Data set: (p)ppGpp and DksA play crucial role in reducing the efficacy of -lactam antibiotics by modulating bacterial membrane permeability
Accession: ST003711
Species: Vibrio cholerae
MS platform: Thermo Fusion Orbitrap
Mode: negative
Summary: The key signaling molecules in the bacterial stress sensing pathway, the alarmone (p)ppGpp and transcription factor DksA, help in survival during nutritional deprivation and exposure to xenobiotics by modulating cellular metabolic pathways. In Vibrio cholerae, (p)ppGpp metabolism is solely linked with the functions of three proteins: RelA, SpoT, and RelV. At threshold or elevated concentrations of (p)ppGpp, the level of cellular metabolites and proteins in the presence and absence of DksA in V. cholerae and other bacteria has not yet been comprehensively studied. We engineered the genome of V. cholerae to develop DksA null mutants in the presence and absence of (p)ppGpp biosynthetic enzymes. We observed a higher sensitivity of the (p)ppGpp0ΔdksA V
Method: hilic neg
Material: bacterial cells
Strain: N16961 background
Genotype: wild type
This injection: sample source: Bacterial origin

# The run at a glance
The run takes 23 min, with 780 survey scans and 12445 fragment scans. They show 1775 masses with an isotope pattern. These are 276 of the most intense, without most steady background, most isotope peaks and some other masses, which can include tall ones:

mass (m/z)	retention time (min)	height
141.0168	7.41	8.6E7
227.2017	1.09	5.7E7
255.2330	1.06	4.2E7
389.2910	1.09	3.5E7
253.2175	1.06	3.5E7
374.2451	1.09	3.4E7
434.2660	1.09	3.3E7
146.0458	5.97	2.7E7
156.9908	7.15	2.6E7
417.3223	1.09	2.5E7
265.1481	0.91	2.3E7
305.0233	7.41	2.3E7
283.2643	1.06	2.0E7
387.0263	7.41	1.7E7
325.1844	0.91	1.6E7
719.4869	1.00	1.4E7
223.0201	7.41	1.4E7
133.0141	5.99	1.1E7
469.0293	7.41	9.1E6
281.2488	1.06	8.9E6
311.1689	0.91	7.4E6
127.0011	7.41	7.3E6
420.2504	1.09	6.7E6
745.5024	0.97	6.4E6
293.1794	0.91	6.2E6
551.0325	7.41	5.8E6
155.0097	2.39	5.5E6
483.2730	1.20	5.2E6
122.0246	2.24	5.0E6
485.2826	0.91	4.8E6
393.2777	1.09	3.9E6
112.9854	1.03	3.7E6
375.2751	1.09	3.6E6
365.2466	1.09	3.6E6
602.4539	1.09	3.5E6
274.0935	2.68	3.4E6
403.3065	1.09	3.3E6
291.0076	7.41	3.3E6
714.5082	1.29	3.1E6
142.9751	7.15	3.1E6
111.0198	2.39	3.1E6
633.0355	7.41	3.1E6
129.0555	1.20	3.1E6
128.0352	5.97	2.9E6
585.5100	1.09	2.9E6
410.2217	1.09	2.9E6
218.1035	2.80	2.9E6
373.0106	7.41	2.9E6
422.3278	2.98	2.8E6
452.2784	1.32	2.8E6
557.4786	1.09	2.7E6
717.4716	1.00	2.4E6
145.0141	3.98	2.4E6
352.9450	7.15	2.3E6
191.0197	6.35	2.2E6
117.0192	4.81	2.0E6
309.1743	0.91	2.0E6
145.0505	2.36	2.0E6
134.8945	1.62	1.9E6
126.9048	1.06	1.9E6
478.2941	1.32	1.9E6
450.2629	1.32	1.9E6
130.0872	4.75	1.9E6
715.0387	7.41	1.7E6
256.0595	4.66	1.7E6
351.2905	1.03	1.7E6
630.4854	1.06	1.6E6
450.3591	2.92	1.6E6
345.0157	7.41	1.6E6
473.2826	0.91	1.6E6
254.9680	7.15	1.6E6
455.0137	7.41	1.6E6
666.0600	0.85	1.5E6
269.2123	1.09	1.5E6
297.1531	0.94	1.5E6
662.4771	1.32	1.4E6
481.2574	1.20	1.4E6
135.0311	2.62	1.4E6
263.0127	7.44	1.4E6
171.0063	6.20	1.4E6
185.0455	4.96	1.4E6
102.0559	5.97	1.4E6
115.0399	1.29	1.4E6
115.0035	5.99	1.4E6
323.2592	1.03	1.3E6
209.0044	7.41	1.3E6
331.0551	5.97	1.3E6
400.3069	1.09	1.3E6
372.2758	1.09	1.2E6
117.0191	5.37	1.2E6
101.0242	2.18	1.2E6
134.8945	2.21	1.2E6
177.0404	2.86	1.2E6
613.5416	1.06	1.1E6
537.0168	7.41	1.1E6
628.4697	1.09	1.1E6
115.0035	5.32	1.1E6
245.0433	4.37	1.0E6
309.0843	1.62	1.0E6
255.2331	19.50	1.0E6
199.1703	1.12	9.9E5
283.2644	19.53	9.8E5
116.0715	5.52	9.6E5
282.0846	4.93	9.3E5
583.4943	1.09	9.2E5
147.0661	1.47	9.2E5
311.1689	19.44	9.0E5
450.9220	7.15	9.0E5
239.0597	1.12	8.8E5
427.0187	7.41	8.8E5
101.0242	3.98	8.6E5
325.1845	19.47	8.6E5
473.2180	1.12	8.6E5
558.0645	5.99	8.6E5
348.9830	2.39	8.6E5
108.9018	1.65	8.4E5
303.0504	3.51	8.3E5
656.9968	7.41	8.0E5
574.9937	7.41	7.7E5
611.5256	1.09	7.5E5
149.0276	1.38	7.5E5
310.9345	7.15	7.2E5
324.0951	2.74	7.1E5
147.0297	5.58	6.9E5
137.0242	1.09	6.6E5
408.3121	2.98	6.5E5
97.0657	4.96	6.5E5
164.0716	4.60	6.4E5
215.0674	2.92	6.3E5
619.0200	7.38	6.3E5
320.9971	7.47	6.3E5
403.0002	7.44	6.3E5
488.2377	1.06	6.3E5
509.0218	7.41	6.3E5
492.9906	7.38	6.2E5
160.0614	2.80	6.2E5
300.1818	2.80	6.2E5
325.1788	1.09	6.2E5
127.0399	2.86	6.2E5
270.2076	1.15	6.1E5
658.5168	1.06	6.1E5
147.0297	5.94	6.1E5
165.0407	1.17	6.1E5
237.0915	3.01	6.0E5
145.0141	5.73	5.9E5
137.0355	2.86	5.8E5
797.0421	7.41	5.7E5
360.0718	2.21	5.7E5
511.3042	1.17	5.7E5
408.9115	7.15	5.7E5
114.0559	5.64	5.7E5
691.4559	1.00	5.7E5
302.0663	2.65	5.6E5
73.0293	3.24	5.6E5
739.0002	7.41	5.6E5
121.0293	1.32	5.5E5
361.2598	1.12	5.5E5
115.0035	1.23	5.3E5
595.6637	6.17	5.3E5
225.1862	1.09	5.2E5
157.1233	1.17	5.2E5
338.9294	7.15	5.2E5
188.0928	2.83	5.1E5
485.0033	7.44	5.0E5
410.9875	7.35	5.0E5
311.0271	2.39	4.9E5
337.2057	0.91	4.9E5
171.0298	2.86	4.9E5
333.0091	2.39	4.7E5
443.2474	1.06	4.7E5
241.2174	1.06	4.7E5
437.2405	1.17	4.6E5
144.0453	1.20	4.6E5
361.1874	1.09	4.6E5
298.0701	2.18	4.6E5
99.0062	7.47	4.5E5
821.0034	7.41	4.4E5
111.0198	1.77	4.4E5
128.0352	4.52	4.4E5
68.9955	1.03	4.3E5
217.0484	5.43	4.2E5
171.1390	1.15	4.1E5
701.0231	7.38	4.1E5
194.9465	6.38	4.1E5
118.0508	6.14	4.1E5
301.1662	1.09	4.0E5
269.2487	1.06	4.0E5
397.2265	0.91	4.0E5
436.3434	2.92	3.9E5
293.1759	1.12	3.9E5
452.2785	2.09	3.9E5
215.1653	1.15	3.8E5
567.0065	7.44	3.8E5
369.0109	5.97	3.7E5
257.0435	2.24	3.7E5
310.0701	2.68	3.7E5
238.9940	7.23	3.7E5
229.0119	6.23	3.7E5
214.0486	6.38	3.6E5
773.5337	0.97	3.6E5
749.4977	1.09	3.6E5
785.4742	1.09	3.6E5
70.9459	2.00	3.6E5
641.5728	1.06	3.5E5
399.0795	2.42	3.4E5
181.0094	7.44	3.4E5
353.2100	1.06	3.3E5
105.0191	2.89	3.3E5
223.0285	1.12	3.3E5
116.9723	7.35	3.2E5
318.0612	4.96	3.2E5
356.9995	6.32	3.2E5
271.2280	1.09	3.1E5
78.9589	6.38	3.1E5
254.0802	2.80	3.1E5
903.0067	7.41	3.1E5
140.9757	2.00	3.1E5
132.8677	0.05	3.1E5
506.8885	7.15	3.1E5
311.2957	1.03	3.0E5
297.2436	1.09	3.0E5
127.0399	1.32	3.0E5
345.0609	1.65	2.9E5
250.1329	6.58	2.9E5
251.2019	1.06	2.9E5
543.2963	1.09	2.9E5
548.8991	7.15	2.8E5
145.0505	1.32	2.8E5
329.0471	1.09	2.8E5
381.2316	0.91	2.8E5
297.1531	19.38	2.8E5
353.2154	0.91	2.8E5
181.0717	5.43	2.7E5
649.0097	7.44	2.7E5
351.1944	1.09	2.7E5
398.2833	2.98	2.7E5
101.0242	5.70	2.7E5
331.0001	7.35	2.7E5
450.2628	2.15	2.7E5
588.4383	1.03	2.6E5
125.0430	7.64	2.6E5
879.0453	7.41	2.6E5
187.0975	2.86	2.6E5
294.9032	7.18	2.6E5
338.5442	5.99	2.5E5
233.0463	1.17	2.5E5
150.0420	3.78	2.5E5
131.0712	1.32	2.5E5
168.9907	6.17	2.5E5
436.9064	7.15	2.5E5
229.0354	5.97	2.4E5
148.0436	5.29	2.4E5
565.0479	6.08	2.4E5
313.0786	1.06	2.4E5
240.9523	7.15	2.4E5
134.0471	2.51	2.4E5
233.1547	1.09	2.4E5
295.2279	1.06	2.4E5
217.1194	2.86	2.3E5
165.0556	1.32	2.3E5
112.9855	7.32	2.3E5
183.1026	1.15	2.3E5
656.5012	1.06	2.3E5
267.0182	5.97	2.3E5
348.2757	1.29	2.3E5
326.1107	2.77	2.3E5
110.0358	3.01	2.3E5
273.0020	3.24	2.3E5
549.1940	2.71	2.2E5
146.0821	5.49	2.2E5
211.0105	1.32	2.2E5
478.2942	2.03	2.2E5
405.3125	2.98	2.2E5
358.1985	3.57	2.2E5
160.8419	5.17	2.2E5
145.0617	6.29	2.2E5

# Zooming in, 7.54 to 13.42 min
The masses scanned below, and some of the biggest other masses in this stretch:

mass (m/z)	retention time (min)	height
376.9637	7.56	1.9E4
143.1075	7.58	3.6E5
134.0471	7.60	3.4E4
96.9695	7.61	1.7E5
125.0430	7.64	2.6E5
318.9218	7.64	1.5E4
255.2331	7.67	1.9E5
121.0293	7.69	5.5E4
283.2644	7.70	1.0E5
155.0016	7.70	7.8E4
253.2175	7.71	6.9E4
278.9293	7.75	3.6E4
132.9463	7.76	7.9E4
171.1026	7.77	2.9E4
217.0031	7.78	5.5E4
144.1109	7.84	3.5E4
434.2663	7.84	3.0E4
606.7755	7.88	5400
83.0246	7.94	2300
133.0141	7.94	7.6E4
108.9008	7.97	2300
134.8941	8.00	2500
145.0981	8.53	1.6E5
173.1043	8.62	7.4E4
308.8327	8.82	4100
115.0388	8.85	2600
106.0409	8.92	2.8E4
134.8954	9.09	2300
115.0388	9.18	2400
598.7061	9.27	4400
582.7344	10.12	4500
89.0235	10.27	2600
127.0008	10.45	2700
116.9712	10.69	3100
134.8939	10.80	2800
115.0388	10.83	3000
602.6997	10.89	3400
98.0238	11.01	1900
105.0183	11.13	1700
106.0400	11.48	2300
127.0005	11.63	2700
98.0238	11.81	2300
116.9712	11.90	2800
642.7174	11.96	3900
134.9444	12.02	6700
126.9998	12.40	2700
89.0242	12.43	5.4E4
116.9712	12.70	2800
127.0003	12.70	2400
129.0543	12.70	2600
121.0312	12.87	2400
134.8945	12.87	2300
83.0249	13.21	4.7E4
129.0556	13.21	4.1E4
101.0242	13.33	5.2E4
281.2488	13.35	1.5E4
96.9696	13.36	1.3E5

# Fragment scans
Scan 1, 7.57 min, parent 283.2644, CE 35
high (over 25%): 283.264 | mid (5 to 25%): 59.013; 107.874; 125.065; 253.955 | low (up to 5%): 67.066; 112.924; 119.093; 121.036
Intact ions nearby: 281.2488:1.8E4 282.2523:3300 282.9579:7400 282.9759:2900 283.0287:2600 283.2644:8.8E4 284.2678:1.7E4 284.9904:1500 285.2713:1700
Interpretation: Composition C18H35O2-; not identified further.

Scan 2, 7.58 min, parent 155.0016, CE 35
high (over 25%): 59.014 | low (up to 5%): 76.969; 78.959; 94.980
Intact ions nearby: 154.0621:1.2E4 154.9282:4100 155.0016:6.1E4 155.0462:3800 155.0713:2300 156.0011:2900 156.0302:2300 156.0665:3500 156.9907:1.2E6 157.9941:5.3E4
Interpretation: Tentative composition C3H7O5S-. The call may need more than this one scan. Confidence 0.78.
Possible structures for C3H8O5S [M-H]- (probability):
LLQ, O=S(=O)(O)CC(O)CO 0.45
2,2-dihydroxypropane-1-sulfonic acid, CC(O)(O)CS(=O)(=O)O 0.03
none of these 0.52
Peak assignments:
59.014 C2H3O2- (CH4O3S lost)

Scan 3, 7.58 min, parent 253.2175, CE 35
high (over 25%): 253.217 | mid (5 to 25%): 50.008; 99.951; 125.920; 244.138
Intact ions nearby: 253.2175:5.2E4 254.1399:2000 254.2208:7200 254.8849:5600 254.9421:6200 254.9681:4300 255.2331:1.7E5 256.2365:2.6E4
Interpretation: Tentative composition C16H29O2-.

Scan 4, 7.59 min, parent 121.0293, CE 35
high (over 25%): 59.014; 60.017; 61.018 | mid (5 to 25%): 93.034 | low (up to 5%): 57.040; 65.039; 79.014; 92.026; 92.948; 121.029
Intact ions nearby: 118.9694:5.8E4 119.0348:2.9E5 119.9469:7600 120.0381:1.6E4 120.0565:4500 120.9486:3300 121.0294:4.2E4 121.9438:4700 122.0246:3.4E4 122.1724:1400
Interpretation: Ion C7H5O2-, likely [M-H]- of C7H6O2; structure open.

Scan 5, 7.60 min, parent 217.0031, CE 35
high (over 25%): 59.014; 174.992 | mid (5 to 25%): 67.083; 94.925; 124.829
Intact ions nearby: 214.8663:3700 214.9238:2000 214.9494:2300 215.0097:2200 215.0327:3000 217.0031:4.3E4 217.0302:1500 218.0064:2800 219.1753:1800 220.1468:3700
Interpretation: Tentative formulas, best first: C4H11O6P2-, score 0.11. Mass differences fit C2H2O to 174.992.

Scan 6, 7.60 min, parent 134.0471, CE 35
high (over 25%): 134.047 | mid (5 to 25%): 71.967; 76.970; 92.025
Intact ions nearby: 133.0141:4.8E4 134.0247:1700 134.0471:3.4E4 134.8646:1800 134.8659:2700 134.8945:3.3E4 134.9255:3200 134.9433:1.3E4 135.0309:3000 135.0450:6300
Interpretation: Tentative composition C5H4N5-.

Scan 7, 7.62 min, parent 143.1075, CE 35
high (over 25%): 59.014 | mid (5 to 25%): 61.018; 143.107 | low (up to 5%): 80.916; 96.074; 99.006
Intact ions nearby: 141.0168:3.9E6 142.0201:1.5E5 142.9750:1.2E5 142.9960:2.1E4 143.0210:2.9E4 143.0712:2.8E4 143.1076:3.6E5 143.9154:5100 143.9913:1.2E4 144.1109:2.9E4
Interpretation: Ion C8H15O2-, likely [M-H]- of C8H16O2; structure open. Confidence 0.85.
Possible structures for C8H16O2 [M-H]- (probability):
octanoate, CCCCCCCC(=O)O 0.27
Hexyl acetate, CCCCCCOC(C)=O 0.06
none of these 0.67
Peak assignments:
59.014 C2H3O2- (C6H12 lost)
143.107 C8H15O2- precursor

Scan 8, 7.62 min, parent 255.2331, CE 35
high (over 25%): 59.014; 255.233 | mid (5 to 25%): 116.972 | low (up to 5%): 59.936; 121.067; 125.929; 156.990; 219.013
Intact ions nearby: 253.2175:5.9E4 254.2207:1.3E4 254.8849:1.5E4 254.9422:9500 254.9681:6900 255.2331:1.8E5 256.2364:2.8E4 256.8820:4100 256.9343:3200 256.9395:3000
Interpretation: Ion C16H31O2-, likely [M-H]- of C16H32O2; structure open. A better scan would help confirm this. Confidence 0.79.
Possible structures for C16H32O2 [M-H]- (probability):
Tetradecyl acetate, CCCCCCCCCCCCCCOC(C)=O 0.09
tetradecan-2-yl acetate, CCCCCCCCCCCCC(C)OC(C)=O 0.03
none of these 0.88
Peak assignments:
59.014 C2H3O2-
255.233 C16H31O2- precursor

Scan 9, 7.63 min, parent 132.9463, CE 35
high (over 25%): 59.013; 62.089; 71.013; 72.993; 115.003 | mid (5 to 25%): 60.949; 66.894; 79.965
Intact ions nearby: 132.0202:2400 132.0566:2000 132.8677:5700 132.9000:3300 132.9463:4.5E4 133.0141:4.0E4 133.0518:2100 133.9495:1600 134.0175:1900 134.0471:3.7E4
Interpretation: Not annotated. The spectrum may be mixed.

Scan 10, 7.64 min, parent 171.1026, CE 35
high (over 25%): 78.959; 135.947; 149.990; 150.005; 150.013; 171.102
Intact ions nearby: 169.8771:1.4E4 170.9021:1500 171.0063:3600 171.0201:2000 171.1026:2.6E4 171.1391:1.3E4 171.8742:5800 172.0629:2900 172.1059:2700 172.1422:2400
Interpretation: Tentative composition C9H15O3-. A better scan would help confirm this. Some main peaks are unassigned, so the spectrum may be mixed.

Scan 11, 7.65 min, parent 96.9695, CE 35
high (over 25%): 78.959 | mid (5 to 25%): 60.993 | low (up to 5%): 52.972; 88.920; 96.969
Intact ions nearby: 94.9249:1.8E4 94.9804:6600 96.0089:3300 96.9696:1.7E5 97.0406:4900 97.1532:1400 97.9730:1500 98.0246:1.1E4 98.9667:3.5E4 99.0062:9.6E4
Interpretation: Likely inorganic or metal-containing ion. Confidence 0.65.

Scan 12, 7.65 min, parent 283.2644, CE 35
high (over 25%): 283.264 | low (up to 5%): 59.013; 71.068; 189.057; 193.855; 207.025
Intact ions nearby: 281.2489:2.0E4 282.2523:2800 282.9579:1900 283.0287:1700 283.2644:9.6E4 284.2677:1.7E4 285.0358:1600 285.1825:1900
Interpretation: Tentative composition C18H35O2-.

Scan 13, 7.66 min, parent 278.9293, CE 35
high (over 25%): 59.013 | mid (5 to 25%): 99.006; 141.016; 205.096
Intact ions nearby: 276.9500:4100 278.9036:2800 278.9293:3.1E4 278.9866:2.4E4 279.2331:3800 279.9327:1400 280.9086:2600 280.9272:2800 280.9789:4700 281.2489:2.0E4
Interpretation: Likely salt cluster ion: C4H6O8ClNaK-. Confidence 0.97. The spectrum may be mixed.

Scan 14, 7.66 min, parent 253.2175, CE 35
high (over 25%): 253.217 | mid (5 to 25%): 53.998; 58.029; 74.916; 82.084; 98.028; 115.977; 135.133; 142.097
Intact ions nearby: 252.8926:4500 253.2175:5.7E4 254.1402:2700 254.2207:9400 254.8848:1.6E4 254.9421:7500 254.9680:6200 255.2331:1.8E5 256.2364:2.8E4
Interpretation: Tentative composition C16H29O2-.

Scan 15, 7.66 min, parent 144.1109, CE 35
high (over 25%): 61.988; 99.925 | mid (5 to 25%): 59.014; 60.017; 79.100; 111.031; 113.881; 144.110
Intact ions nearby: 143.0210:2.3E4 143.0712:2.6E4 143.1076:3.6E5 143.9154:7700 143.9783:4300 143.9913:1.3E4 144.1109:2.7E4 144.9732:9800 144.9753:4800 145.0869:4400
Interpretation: Tentative composition C8H15O2-. The selected precursor is its M+1 isotope peak. The spectrum may be mixed.

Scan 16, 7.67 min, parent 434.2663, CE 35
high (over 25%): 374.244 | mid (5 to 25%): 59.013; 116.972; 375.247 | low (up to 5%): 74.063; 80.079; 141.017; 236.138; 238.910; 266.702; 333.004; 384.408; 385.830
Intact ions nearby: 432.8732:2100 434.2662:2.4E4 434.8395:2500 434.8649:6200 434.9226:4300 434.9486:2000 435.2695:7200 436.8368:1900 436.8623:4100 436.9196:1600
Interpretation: Tentative composition C23H36N3O5-. The call may need more than this one scan. Confidence 0.66.
Possible structures for C21H33N3O3 [M+CH3COO]- (probability):
CC(C)(C)C(=O)Nc1cc(NC(=O)C(C)(C)C)cc(NC(=O)C(C)(C)C)c1 0.31
none of these 0.69
Peak assignments:
59.013 C2H3O2-
374.244 C21H32N3O3- (C2H4O2 lost)

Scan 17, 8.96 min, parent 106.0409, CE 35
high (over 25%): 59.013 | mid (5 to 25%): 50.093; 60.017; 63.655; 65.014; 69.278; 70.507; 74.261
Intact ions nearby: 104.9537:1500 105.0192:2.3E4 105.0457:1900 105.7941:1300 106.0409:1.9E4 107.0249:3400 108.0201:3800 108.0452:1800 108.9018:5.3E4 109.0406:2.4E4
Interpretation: Tentative composition C5H4N3-. May be an in-source fragment. Some main peaks are unassigned, so the spectrum may be mixed.

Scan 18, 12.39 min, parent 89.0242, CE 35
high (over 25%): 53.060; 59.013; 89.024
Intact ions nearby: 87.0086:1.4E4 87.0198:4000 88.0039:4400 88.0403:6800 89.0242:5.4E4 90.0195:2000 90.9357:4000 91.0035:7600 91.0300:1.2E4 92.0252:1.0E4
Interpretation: Composition C3H5O3-; not identified further. May be an in-source fragment. Confidence 0.95.
Peak assignments:
59.013 C2H3O2- (CH2O lost)
89.024 C3H5O3- precursor

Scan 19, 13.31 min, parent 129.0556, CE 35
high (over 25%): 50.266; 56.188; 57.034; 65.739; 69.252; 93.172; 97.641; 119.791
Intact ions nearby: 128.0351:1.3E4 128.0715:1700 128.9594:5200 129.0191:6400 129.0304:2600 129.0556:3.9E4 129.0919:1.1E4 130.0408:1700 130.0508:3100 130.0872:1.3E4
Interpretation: Composition C6H9O3-; not identified further. A better scan would help confirm this. Some main peaks are unassigned, so the spectrum may be mixed.

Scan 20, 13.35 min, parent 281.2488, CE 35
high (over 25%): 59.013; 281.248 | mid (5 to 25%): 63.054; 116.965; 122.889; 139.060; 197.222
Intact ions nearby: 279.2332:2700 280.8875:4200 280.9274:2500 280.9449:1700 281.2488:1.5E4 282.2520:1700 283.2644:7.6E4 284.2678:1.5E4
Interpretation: Tentative composition C18H33O2-. A better scan would help confirm this.

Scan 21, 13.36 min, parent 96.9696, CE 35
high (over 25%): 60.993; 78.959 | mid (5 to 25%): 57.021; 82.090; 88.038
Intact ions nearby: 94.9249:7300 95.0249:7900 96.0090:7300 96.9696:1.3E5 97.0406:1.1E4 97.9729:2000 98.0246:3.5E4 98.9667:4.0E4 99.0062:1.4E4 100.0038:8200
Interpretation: Composition CH2ClO3-; not identified further. A better scan would help confirm this. Confidence 0.91.
Peak assignments:
60.993 CHO3- (HCl lost)
78.959 CClO2- (H2O lost)

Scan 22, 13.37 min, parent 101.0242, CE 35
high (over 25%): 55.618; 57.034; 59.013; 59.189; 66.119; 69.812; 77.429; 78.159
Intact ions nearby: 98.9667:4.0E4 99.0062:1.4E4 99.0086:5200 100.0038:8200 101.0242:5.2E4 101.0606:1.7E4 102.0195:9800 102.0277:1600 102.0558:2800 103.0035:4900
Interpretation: Composition C4H5O3-; not identified further. Some main peaks are unassigned, so the spectrum may be mixed.

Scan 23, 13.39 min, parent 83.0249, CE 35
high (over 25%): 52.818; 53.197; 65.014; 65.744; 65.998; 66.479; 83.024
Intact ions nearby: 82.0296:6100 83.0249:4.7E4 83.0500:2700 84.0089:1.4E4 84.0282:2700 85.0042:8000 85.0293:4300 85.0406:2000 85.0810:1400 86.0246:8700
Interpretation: Tentative composition C3H3N2O-. A better scan would help confirm this.

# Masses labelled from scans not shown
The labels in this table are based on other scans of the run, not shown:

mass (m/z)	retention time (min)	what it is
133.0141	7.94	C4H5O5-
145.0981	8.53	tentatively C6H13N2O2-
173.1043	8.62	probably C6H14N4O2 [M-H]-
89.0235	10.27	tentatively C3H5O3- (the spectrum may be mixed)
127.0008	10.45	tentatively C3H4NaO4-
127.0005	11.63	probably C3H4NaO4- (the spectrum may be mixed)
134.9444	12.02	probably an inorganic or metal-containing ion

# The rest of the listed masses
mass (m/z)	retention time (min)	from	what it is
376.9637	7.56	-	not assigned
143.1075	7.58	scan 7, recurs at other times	probably C8H16O2 [M-H]- (perhaps background, or a peak's tail)
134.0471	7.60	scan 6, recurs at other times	tentatively C5H4N5- (perhaps background, or a peak's tail)
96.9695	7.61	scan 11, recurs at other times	probably an inorganic or metal-containing ion (perhaps background, or a peak's tail)
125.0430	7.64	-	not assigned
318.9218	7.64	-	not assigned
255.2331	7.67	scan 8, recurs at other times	probably C16H32O2 [M-H]- (perhaps background, or a peak's tail)
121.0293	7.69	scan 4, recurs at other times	probably C7H6O2 [M-H]- (perhaps background, or a peak's tail)
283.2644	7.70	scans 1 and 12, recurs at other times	probably C18H35O2- (perhaps background, or a peak's tail)
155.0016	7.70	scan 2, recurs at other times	tentatively C3H7O5S- (perhaps background, or a peak's tail)
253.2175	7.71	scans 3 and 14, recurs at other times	tentatively C16H29O2- (perhaps background, or a peak's tail)
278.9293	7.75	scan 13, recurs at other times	probably a salt cluster ion (perhaps background, or a peak's tail)
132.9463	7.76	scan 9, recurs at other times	not assigned (perhaps background, or a peak's tail)
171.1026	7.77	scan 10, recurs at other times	tentatively C9H15O3- (the spectrum may be mixed) (perhaps background, or a peak's tail)
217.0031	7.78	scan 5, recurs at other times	not assigned (perhaps background, or a peak's tail)
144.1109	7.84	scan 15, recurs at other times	perhaps an isotope peak of C8H15O2- (perhaps background, or a peak's tail)
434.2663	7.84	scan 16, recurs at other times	tentatively C23H36N3O5- (perhaps background, or a peak's tail)
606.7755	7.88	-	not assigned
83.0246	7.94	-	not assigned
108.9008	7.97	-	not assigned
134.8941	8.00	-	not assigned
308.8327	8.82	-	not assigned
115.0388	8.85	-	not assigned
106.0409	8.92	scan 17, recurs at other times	tentatively C5H4N3- (the spectrum may be mixed) (perhaps background, or a peak's tail)
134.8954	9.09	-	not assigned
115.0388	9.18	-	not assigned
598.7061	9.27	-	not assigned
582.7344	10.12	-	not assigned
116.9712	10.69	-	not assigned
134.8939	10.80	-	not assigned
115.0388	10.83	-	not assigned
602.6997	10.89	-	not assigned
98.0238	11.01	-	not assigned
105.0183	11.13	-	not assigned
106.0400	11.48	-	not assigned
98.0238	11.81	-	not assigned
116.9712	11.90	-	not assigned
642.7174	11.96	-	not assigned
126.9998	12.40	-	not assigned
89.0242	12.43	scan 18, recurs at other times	probably C3H5O3- (perhaps background, or a peak's tail)
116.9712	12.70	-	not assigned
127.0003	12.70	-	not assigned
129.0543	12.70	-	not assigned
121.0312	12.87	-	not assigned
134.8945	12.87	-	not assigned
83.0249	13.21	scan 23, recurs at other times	tentatively C3H3N2O- (perhaps background, or a peak's tail)
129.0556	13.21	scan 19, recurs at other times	probably C6H9O3- (the spectrum may be mixed) (perhaps background, or a peak's tail)
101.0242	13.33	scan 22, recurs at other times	probably C4H5O3- (the spectrum may be mixed) (perhaps background, or a peak's tail)
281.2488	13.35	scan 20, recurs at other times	tentatively C18H33O2- (perhaps background, or a peak's tail)
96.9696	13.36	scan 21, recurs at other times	probably CH2ClO3- (perhaps background, or a peak's tail)